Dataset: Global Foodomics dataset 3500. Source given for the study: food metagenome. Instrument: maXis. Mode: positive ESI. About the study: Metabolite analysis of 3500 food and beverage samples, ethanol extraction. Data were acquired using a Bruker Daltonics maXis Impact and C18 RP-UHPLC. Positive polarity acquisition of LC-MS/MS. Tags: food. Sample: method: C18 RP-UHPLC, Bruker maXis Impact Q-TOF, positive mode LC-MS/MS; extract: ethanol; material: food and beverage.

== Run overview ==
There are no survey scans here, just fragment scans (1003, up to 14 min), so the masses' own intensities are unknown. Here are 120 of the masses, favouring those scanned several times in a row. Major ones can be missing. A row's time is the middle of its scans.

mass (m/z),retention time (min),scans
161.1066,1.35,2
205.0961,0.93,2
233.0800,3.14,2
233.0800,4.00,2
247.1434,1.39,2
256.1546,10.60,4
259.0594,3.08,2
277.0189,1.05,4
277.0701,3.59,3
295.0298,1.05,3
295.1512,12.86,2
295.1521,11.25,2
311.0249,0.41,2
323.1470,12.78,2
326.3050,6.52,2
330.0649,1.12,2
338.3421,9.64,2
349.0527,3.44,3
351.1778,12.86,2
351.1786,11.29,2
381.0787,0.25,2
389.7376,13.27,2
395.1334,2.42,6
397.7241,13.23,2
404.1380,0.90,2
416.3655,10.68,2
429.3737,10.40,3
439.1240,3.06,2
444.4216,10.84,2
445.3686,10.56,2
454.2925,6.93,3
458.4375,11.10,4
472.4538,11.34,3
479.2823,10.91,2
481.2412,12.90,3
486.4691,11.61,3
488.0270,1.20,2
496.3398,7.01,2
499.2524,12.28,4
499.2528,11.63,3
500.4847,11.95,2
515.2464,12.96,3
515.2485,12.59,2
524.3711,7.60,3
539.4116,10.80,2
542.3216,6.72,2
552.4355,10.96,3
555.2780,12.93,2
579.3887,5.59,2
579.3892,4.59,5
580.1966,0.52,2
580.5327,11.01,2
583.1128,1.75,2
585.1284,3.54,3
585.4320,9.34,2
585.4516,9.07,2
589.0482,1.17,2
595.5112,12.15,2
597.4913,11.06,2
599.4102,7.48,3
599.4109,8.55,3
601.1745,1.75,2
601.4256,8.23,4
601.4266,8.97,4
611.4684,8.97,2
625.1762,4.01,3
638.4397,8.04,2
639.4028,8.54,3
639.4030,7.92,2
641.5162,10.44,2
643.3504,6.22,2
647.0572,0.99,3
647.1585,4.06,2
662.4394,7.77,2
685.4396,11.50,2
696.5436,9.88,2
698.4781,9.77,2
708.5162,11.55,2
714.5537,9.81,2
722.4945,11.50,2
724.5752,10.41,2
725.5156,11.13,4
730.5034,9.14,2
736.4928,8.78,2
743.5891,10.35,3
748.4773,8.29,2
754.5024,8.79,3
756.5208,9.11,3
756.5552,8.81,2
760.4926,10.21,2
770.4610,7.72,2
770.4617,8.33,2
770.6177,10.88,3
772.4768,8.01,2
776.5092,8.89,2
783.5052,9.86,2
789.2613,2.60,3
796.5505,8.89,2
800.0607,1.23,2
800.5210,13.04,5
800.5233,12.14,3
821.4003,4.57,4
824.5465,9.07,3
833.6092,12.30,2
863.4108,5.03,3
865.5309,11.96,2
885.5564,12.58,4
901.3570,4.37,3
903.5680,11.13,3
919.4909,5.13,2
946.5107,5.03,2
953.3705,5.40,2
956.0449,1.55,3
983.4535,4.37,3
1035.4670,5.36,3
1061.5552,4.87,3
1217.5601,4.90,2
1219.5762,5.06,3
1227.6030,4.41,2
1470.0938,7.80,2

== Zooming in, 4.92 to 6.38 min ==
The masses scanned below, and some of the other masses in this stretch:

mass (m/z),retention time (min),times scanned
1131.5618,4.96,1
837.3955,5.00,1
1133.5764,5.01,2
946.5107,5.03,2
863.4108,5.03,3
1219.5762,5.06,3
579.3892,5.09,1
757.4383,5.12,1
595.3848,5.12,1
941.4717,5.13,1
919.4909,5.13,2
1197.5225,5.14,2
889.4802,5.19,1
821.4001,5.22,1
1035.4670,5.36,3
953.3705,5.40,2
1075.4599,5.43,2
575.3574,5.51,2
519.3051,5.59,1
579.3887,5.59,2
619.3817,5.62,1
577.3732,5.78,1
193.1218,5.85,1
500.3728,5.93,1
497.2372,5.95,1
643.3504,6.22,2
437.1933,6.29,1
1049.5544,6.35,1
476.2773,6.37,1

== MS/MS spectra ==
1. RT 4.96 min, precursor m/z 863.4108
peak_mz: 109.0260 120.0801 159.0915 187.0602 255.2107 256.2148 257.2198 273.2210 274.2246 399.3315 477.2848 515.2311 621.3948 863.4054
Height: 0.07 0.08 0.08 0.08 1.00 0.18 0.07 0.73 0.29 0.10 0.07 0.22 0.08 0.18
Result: C42H64NaO17+; most likely C42H64O17 as [M+Na]+. No structure assigned. This scan alone may not settle the call.
Chance of each structure for C42H64O17 [M+Na]+:
CC1(C)CCC2(C(=O)OC3OC(CO)C(O)C(O)C3O)CCC3(C)C(=CCC4C5(C)CC(O)C(OC6OC(C(=O)O)C(O)C(O)C6O)C(C)(C(=O)O)C5CCC43C)C2C1: 5%
CC1(C)CCC2(C(=O)OC3OC(CO)C(O)C(O)C3O)CCC3(C)C(=CCC4C5(C)CC(O)C(OC6OC(C(=O)O)C(O)C(O)C6O)C(C)(C=O)C5CCC43C)C2C1O (in silico): 4%
CC1CCC2(C(=O)OC3OC(CO)C(O)C(O)C3O)CCC3(C)C(=CCC4C5(C)CC(O)C(OC6OC(C(=O)O)C(O)C(O)C6O)C(C)(C=O)C5CCC43C)C2C1(C)O (in silico): 3%
something else: 88%
Peaks:
109.0260: C4H6NaO2+
187.0602: C8H11O5+
255.2107: C19H27+
273.2210: C19H29O+
863.4054: C42H64NaO17+ (precursor)

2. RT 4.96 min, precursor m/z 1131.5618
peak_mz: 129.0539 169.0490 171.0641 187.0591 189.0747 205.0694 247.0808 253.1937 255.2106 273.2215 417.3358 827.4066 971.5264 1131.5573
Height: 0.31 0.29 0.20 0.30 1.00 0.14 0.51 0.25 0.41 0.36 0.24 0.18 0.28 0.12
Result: Best ion formula, uncertain: C55H87O24+.
Chance of each structure for C55H86O24 [M+H]+:
CC(=O)OCC1OC(OCC2OC(OC(=O)C34CCC(C)(C(=O)O)CC3C3=CCC5C6(C)CCC(OC7OCC(O)C(O)C7OC7OC(C)C(O)C(O)C7O)C(C)(C)C6CCC5(C)C3(C)CC4)C(O)C(O)C2O)C(O)C(O)C1O: 35%
CC(=O)OCC1OC(OCC2OC(OC(=O)C34CCC(C)(C(=O)O)CC3C3=CCC5C6(C)CCC(OC7OCC(O)C(O)C7O)C(C)(C)C6CCC5(C)C3(C)CC4)C(O)C(O)C2O)C(O)C(O)C1OC1OC(C)C(O)C(O)C1O: 13%
CC(=O)OC1C(C)OC(OC(=O)C23CCC(C)(C)CC2C2=CCC4C5(C)CC(O)C(OC6OC(CO)C(O)C(O)C6O)C(C)(C(=O)O)C5CCC4(C)C2(C)CC3)C(OC2OC(C)C(O)C(O)C2O)C1OC1OCC(O)(CO)C1O: 4%
CC(=O)OC1COC(OC2CCC3(C)C(CCC4(C)C3CC=C3C5CC(C)(C(=O)O)CCC5(C(=O)OC5OC(COC6OC(CO)C(OC7OC(C)C(O)C(O)C7O)C(O)C6O)C(O)C(O)C5O)CCC34C)C2(C)C)C(O)C1O: 4%
something else: 44%
Peaks:
129.0539: C6H9O3+
169.0490: C8H9O4+
171.0641: C8H11O4+
187.0591: C8H11O5+
189.0747: C8H13O5+
205.0694: C8H13O6+
247.0808: C10H15O7+
253.1937: C19H25+
255.2106: C19H27+
273.2215: C19H29O+
417.3358: C27H45O3+
1131.5573: C55H87O24+ (precursor)

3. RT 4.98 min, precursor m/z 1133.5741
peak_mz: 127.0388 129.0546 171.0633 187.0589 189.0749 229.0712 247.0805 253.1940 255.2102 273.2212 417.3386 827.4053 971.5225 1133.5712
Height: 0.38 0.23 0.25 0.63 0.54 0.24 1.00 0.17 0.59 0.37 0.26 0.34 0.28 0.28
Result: Best ion formula, uncertain: C55H89O24+.
Chance of each structure for C55H90O25 [M+H-H2O]+:
Tribulosin, CC1CCC2(OC1)OC1CC3C4CCC5CC(OC6OC(CO)C(OC7OC(CO)C(O)C(OC8OCC(O)C(O)C8O)C7OC7OCC(O)C(O)C7O)C(O)C6OC6OC(C)C(O)C(O)C6O)CCC5(C)C4CCC3(C)C1C2C: 19%
something else: 81%
Peaks:
127.0388: C6H7O3+
129.0546: C6H9O3+
171.0633: C8H11O4+
187.0589: C8H11O5+
189.0749: C8H13O5+
229.0712: C10H13O6+
247.0805: C10H15O7+
253.1940: C19H25+
255.2102: C19H27+
273.2212: C19H29O+
417.3386: C27H45O3+
1133.5712: C55H89O24+ (precursor)

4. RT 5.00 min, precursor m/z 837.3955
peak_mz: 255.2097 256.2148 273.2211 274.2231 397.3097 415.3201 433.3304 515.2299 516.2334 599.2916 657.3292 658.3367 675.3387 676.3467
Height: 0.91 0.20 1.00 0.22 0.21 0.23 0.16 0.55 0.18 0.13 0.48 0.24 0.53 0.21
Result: Neutral losses: C6H10O5 to 675.3387, C6H12O6 to 657.3292. Formula: undetermined. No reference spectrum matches.

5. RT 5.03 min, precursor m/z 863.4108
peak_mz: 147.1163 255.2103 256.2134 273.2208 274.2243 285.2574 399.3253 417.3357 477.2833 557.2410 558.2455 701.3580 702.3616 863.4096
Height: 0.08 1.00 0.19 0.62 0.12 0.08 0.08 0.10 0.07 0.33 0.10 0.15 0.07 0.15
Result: Best ion formula, uncertain: C42H64NaO17+. This scan alone may not settle the call.
Peaks:
147.1163: C11H15+
255.2103: C19H27+
273.2208: C19H29O+
285.2574: C21H33+
863.4096: C42H64NaO17+ (precursor)

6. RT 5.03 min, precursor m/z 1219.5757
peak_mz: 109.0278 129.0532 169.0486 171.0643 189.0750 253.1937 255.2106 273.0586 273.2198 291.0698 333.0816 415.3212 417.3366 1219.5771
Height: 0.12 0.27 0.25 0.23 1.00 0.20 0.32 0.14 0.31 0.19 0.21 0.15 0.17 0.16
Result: Best ion formula, uncertain: C58H91O27+.
Peaks:
109.0278: C6H5O2+
129.0532: C6H9O3+
169.0486: C8H9O4+
171.0643: C8H11O4+
189.0750: C8H13O5+
253.1937: C19H25+
255.2106: C19H27+
273.0586: C11H13O8+
273.2198: C19H29O+
291.0698: C11H15O9+
333.0816: C13H17O10+
415.3212: C27H43O3+
417.3366: C27H45O3+
1219.5771: C58H91O27+ (precursor)

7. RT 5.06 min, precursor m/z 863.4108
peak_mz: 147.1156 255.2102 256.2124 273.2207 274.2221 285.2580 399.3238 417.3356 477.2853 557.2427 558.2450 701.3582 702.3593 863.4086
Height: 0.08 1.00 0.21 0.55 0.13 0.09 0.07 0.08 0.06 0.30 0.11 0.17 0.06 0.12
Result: Best ion formula, uncertain: C42H64NaO17+. This scan alone may not settle the call.
Peaks:
147.1156: C11H15+
255.2102: C19H27+
273.2207: C19H29O+
285.2580: C21H33+
477.2853: C27H41O7+
863.4086: C42H64NaO17+ (precursor)

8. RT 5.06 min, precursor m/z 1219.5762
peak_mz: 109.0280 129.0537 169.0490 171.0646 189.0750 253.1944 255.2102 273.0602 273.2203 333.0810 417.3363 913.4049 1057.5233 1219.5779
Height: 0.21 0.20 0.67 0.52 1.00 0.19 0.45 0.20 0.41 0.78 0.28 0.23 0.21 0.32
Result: Best ion formula, uncertain: C58H91O27+.
Peaks:
109.0280: C6H5O2+
129.0537: C6H9O3+
169.0490: C8H9O4+
171.0646: C8H11O4+
189.0750: C8H13O5+
253.1944: C19H25+
255.2102: C19H27+
273.0602: C11H13O8+
273.2203: C19H29O+
333.0810: C13H17O10+
417.3363: C27H45O3+
1219.5779: C58H91O27+ (precursor)

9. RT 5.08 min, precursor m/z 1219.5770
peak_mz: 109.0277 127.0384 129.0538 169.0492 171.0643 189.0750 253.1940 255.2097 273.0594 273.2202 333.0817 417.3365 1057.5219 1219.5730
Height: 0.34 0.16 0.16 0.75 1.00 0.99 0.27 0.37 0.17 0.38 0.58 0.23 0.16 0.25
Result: Best ion formula, uncertain: C58H91O27+.
Peaks:
109.0277: C6H5O2+
127.0384: C6H7O3+
129.0538: C6H9O3+
169.0492: C8H9O4+
171.0643: C8H11O4+
189.0750: C8H13O5+
253.1940: C19H25+
255.2097: C19H27+
273.0594: C11H13O8+
273.2202: C19H29O+
333.0817: C13H17O10+
417.3365: C27H45O3+
1219.5730: C58H91O27+ (precursor)

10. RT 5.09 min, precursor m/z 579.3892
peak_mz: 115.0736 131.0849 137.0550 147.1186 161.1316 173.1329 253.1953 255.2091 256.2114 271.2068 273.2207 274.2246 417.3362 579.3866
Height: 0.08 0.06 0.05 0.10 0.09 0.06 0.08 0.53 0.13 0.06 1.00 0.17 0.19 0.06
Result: [M+H]+ of C33H54O8; a weak lead is Timosaponin a1, CC1CCC2(OC1)OC1CC3C4CCC5CC(OC6OC(CO)C(O)C(O)C6O)CCC5(C)C4CCC3(C)C1C2C or something close to it.
Chance of each structure:
Timosaponin a1, CC1CCC2(OC1)OC1CC3C4CCC5CC(OC6OC(CO)C(O)C(O)C6O)CCC5(C)C4CCC3(C)C1C2C as [M+H]+: 19%
Asparagoside B, CC(CCC1(O)OC2CC3C4CCC5CC(O)CCC5(C)C4CCC3(C)C2C1C)COC1OC(CO)C(O)C(O)C1O as [M+H-H2O]+: 7%
something else: 74%
Peaks:
115.0736: C6H11O2+
131.0849: C10H11+
161.1316: C12H17+
173.1329: C13H17+
253.1953: C19H25+
255.2091: C19H27+
271.2068: C19H27O+
273.2207: C19H29O+
417.3362: C27H45O3+
579.3866: C33H55O8+ (precursor)

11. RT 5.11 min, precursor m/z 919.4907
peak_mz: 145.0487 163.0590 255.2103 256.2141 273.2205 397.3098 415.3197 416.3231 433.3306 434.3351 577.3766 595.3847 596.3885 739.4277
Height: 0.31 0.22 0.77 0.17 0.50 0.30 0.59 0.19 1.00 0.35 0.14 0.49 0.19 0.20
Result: C45H75O19+; most likely C45H74O19 as [M+H]+. No structure assigned.
Peaks:
145.0487: C6H9O4+
163.0590: C6H11O5+
255.2103: C19H27+
273.2205: C19H29O+
397.3098: C27H41O2+
415.3197: C27H43O3+
433.3306: C27H45O4+
577.3766: C33H53O8+
595.3847: C33H55O9+

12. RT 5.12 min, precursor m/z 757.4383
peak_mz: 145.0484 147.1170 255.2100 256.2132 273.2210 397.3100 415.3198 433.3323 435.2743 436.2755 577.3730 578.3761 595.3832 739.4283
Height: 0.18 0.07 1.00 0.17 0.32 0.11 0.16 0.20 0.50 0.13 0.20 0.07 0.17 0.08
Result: C39H65O14+; most likely C39H64O14 as [M+H]+. No structure assigned.
Peaks:
145.0484: C6H9O4+
147.1170: C11H15+
255.2100: C19H27+
273.2210: C19H29O+
397.3100: C27H41O2+
415.3198: C27H43O3+
433.3323: C27H45O4+
435.2743: C25H39O6+
577.3730: C33H53O8+
595.3832: C33H55O9+
739.4283: C39H63O13+ (H2O lost)

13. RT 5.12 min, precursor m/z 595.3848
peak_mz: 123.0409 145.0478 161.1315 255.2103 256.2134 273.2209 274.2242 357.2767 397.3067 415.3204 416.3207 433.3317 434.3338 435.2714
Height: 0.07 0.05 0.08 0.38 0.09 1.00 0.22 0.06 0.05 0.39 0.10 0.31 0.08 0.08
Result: C33H55O9+; most likely C33H54O9 as [M+H]+. No structure assigned. Class: Steroids and steroid derivatives.
Peaks:
145.0478: C6H9O4+
161.1315: C12H17+
255.2103: C19H27+
273.2209: C19H29O+
357.2767: C24H37O2+
397.3067: C27H41O2+
415.3204: C27H43O3+
433.3317: C27H45O4+
435.2714: C25H39O6+

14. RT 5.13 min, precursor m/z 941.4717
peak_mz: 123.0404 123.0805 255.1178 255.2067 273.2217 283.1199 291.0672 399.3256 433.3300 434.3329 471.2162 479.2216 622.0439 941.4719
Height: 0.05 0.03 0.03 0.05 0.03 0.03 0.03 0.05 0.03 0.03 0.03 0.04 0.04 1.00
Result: Comes out with scan 11, and the two masses fit one molecule, C45H74O19, as [M+H]+ there and [M+Na]+ here. That would make the ion C45H74NaO19+.
Peaks:
123.0404: C5H8NaO2+
123.0805: C8H11O+
273.2217: C19H29O+
941.4719: C45H74NaO19+ (precursor)

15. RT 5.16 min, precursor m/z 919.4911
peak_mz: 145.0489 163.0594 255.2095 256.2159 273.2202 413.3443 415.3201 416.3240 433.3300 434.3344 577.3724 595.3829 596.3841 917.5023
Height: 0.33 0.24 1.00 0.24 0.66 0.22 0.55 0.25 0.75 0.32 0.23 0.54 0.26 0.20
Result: C45H75O19+; most likely C45H74O19 as [M+H]+. No structure assigned. Class: Steroids and steroid derivatives.
Peaks:
145.0489: C6H9O4+
163.0594: C6H11O5+
255.2095: C19H27+
273.2202: C19H29O+
415.3201: C27H43O3+
433.3300: C27H45O4+
577.3724: C33H53O8+
595.3829: C33H55O9+

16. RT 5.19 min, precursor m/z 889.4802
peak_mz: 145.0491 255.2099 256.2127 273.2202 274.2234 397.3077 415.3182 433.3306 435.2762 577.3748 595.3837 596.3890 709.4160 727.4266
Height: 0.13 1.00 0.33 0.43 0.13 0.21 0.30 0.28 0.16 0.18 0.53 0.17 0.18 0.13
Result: Best ion formula, uncertain: C44H73O18+.
Peaks:
145.0491: C6H9O4+
255.2099: C19H27+
273.2202: C19H29O+
397.3077: C27H41O2+
415.3182: C27H43O3+
433.3306: C27H45O4+
435.2762: C25H39O6+
577.3748: C33H53O8+
595.3837: C33H55O9+
709.4160: C38H61O12+
727.4266: C38H63O13+

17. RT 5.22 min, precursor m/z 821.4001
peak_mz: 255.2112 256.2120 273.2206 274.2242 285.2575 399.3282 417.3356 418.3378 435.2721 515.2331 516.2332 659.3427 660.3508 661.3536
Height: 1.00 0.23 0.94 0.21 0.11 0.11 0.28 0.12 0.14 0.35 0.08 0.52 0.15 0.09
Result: C39H65O16S+; most likely C39H64O16S as [M+H]+. No structure assigned.
Peaks:
273.2206: C19H29O+
659.3427: C33H55O11S+

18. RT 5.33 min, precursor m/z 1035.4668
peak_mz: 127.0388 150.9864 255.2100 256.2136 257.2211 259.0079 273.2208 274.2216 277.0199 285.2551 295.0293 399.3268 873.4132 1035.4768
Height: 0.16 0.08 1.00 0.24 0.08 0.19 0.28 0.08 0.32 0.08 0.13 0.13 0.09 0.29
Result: Best ion formula, uncertain: C50H76NaO21+. This ion alone may not settle the call.
Peaks:
127.0388: C6H7O3+
255.2100: C19H27+
259.0079: C9H7O9+
273.2208: C19H29O+
277.0199: C9H9O10+
295.0293: C9H11O11+
399.3268: C27H43O2+
1035.4768: C50H76NaO21+ (precursor)

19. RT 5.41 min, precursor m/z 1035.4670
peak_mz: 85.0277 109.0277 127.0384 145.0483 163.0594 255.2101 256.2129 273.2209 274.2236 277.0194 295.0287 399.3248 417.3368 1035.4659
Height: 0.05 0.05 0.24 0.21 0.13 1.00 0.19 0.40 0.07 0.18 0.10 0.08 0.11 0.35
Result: Best ion formula, uncertain: C50H76NaO21+. This ion alone may not settle the call.
Peaks:
85.0277: C4H5O2+
109.0277: C6H5O2+
127.0384: C6H7O3+
145.0483: C6H9O4+
163.0594: C6H11O5+
255.2101: C19H27+
273.2209: C19H29O+
277.0194: C9H9O10+
417.3368: C27H45O3+

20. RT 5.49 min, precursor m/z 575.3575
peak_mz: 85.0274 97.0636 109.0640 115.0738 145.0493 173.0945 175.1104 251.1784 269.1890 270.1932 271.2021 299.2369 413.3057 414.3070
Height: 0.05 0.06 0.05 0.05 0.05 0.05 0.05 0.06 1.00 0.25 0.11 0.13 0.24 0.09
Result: Ion formula C33H51O8+; adduct and structure open. Class: Steroids and steroid derivatives.
Chance of each structure:
CC1=C(CCC(C)COC2OC(CO)C(O)C(O)C2O)OC2CC3C4CCC5=CC(=O)CCC5(C)C4CCC3(C)C12 as [M+H]+: 8%
CC(CCC1(O)OC2CC3C4CCC5=CC(=O)CCC5(C)C4CCC3(C)C2C1C)COC1OC(CO)C(O)C(O)C1O as [M+H-H2O]+: 4%
something else: 88%
Peaks:
85.0274: C4H5O2+
97.0636: C6H9O+
109.0640: C7H9O+
115.0738: C6H11O2+
145.0493: C6H9O4+
173.0945: C12H13O+
175.1104: C12H15O+
251.1784: C19H23+
269.1890: C19H25O+
271.2021: C19H27O+
299.2369: C21H31O+
413.3057: C27H41O3+

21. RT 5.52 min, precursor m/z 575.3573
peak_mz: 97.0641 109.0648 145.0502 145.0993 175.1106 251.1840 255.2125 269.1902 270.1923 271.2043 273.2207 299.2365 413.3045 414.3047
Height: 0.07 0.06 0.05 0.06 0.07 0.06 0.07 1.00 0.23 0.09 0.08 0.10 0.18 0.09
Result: Ion formula C33H51O8+; adduct and structure open. Class: Steroids and steroid derivatives.
Chance of each structure:
CC1=C(CCC(C)COC2OC(CO)C(O)C(O)C2O)OC2CC3C4CCC5=CC(=O)CCC5(C)C4CCC3(C)C12 as [M+H]+: 8%
CC(CCC1(O)OC2CC3C4CCC5=CC(=O)CCC5(C)C4CCC3(C)C2C1C)COC1OC(CO)C(O)C(O)C1O as [M+H-H2O]+: 4%
something else: 88%
Peaks:
97.0641: C6H9O+
109.0648: C7H9O+
145.0502: C6H9O4+
145.0993: C11H13+
175.1106: C12H15O+
251.1840: C12H27O5+
269.1902: C19H25O+
271.2043: C19H27O+
273.2207: C19H29O+
299.2365: C21H31O+
413.3045: C27H41O3+

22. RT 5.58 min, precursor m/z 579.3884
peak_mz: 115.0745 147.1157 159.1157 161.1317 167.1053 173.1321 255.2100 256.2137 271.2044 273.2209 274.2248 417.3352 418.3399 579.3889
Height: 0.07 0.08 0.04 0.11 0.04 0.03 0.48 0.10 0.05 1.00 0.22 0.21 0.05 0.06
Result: [M+H]+ of C33H54O8; probably Timosaponin a1, CC1CCC2(OC1)OC1CC3C4CCC5CC(OC6OC(CO)C(O)C(O)C6O)CCC5(C)C4CCC3(C)C1C2C or a near isomer.
Chance of each structure:
Timosaponin a1, CC1CCC2(OC1)OC1CC3C4CCC5CC(OC6OC(CO)C(O)C(O)C6O)CCC5(C)C4CCC3(C)C1C2C as [M+H]+: 20%
Asparagoside B, CC(CCC1(O)OC2CC3C4CCC5CC(O)CCC5(C)C4CCC3(C)C2C1C)COC1OC(CO)C(O)C(O)C1O as [M+H-H2O]+: 7%
something else: 73%
Peaks:
115.0745: C6H11O2+
147.1157: C11H15+
161.1317: C12H17+
255.2100: C19H27+
271.2044: C19H27O+
273.2209: C19H29O+
417.3352: C27H45O3+
579.3889: C33H55O8+ (precursor)

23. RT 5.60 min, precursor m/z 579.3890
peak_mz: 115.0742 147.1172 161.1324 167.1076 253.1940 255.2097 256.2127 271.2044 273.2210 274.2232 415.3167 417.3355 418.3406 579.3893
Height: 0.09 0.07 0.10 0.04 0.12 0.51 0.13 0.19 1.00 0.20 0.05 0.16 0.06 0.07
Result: [M+H]+ of C33H54O8; a weak lead is Timosaponin a1, CC1CCC2(OC1)OC1CC3C4CCC5CC(OC6OC(CO)C(O)C(O)C6O)CCC5(C)C4CCC3(C)C1C2C or something close to it.
Chance of each structure:
Timosaponin a1, CC1CCC2(OC1)OC1CC3C4CCC5CC(OC6OC(CO)C(O)C(O)C6O)CCC5(C)C4CCC3(C)C1C2C as [M+H]+: 20%
Asparagoside B, CC(CCC1(O)OC2CC3C4CCC5CC(O)CCC5(C)C4CCC3(C)C2C1C)COC1OC(CO)C(O)C(O)C1O as [M+H-H2O]+: 7%
something else: 73%
Peaks:
115.0742: C6H11O2+
147.1172: C11H15+
161.1324: C12H17+
253.1940: C19H25+
255.2097: C19H27+
271.2044: C19H27O+
273.2210: C19H29O+
415.3167: C27H43O3+
417.3355: C27H45O3+
579.3893: C33H55O8+ (precursor)

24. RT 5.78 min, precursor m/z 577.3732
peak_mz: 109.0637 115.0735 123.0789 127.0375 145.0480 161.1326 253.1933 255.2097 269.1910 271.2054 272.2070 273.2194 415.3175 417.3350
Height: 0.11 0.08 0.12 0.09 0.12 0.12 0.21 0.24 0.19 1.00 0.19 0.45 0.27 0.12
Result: Best ion formula, uncertain: C33H53O8+. Class: Steroids and steroid derivatives.
Peaks:
109.0637: C7H9O+
115.0735: C6H11O2+
123.0789: C8H11O+
127.0375: C6H7O3+
145.0480: C6H9O4+
161.1326: C12H17+
253.1933: C19H25+
255.2097: C19H27+
269.1910: C19H25O+
271.2054: C19H27O+
273.2194: C19H29O+
415.3175: C27H43O3+
417.3350: C27H45O3+

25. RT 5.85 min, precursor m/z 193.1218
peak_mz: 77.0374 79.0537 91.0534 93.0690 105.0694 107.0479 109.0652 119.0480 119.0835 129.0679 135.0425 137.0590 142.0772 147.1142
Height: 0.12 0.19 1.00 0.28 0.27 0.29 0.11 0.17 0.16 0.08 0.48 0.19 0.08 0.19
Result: Ion formula C12H17O2+; adduct and structure open.
Peaks:
77.0374: C6H5+
79.0537: C6H7+
91.0534: C7H7+
93.0690: C7H9+
105.0694: C8H9+ (C4H8O2 lost)
107.0479: C7H7O+ (C5H10O lost)
109.0652: C7H9O+ (C5H8O lost)
119.0480: C8H7O+ (C4H10O lost)
119.0835: C9H11+ (C3H6O2 lost)
129.0679: C10H9+
135.0425: C8H7O2+ (C4H10 lost)
137.0590: C8H9O2+ (C4H8 lost)

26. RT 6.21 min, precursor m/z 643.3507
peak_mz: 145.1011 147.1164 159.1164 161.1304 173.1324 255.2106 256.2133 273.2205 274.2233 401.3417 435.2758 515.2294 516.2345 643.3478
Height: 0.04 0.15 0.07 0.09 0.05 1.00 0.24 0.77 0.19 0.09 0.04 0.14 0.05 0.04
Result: Fragments with one fitting formula: 173.1324 C13H17+, 159.1164 C12H15+, 147.1164 C11H15+. Formula: undetermined. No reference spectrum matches.

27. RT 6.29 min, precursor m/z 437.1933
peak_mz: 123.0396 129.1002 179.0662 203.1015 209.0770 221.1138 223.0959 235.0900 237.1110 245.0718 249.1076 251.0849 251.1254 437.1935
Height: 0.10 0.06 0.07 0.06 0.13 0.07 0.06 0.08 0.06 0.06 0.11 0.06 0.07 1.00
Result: Best ion formula, uncertain: C24H30NaO6+. This scan alone may not settle the call.
Peaks:
123.0396: C5H8NaO2+
179.0662: C8H12NaO3+
203.1015: C11H16NaO2+
209.0770: C9H14NaO4+
221.1138: C11H18NaO3+
223.0959: C12H15O4+
249.1076: C12H18NaO4+
437.1935: C24H30NaO6+ (precursor)

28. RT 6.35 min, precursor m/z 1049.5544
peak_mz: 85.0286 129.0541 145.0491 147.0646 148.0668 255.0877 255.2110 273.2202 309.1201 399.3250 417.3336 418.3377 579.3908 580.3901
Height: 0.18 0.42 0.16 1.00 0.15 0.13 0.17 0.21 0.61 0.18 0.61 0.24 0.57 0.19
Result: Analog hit: Zingiberen newsaponin | CC1CCC2(OC1)OC1CC3C4CC=C5CC(OC6OC(CO)C(OC7OC(CO)C(O)C(OC8OC(CO)C(O)C(O)C8O)C7O)C(O)C6OC6OC(C)C(O)C(O)C6O)CCC5(C)C4CCC3(C)C1C2C | [M+H]+ | delta +2.0157 | +H2. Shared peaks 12, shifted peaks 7. Formula C51H84O22, [M+H]+. The link is tentative.
Peaks:
85.0286: C4H5O2+
129.0541: C6H9O3+
145.0491: C6H9O4+
147.0646: C6H11O4+
255.0877: C12H15O6+
255.2110: C19H27+
273.2202: C19H29O+
399.3250: C27H43O2+
417.3336: C27H45O3+
579.3908: C33H55O8+

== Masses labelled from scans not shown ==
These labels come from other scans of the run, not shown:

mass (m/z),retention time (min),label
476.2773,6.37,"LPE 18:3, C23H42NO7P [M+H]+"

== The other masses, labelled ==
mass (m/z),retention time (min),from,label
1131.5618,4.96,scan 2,tentatively C55H87O24+
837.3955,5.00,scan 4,no label
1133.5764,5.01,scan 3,tentatively C55H89O24+
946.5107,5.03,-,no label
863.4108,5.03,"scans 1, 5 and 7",probably C42H64O17 [M+Na]+
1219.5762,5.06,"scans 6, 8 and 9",tentatively C58H91O27+
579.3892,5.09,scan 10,"tentatively Timosaponin a1 or an isomer, C33H54O8 [M+H]+"
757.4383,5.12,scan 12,probably C39H64O14 [M+H]+
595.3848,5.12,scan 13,probably C33H54O9 [M+H]+
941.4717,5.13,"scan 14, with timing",probably [M+Na]+ of the molecule that gives 919.4909 (C45H74O19)
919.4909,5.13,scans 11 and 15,probably C45H74O19 [M+H]+
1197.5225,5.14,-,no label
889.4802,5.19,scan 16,tentatively C44H73O18+
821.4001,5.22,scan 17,probably C39H64O16S [M+H]+
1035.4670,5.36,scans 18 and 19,tentatively C50H76NaO21+
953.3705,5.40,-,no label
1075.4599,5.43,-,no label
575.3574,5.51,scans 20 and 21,C33H51O8+
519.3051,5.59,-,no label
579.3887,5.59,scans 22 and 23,"likely Timosaponin a1 or an isomer, C33H54O8 [M+H]+"
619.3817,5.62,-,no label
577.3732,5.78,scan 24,tentatively C33H53O8+
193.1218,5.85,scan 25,C12H17O2+
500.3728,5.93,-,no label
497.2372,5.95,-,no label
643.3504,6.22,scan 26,no label
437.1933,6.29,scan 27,tentatively C24H30NaO6+
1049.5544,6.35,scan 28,probably C51H84O22 [M+H]+

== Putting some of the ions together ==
- At 5.13 min, 2 masses probably come from one molecule, C45H74O19: 919.4909 [M+H]+ and 941.4717 [M+Na]+.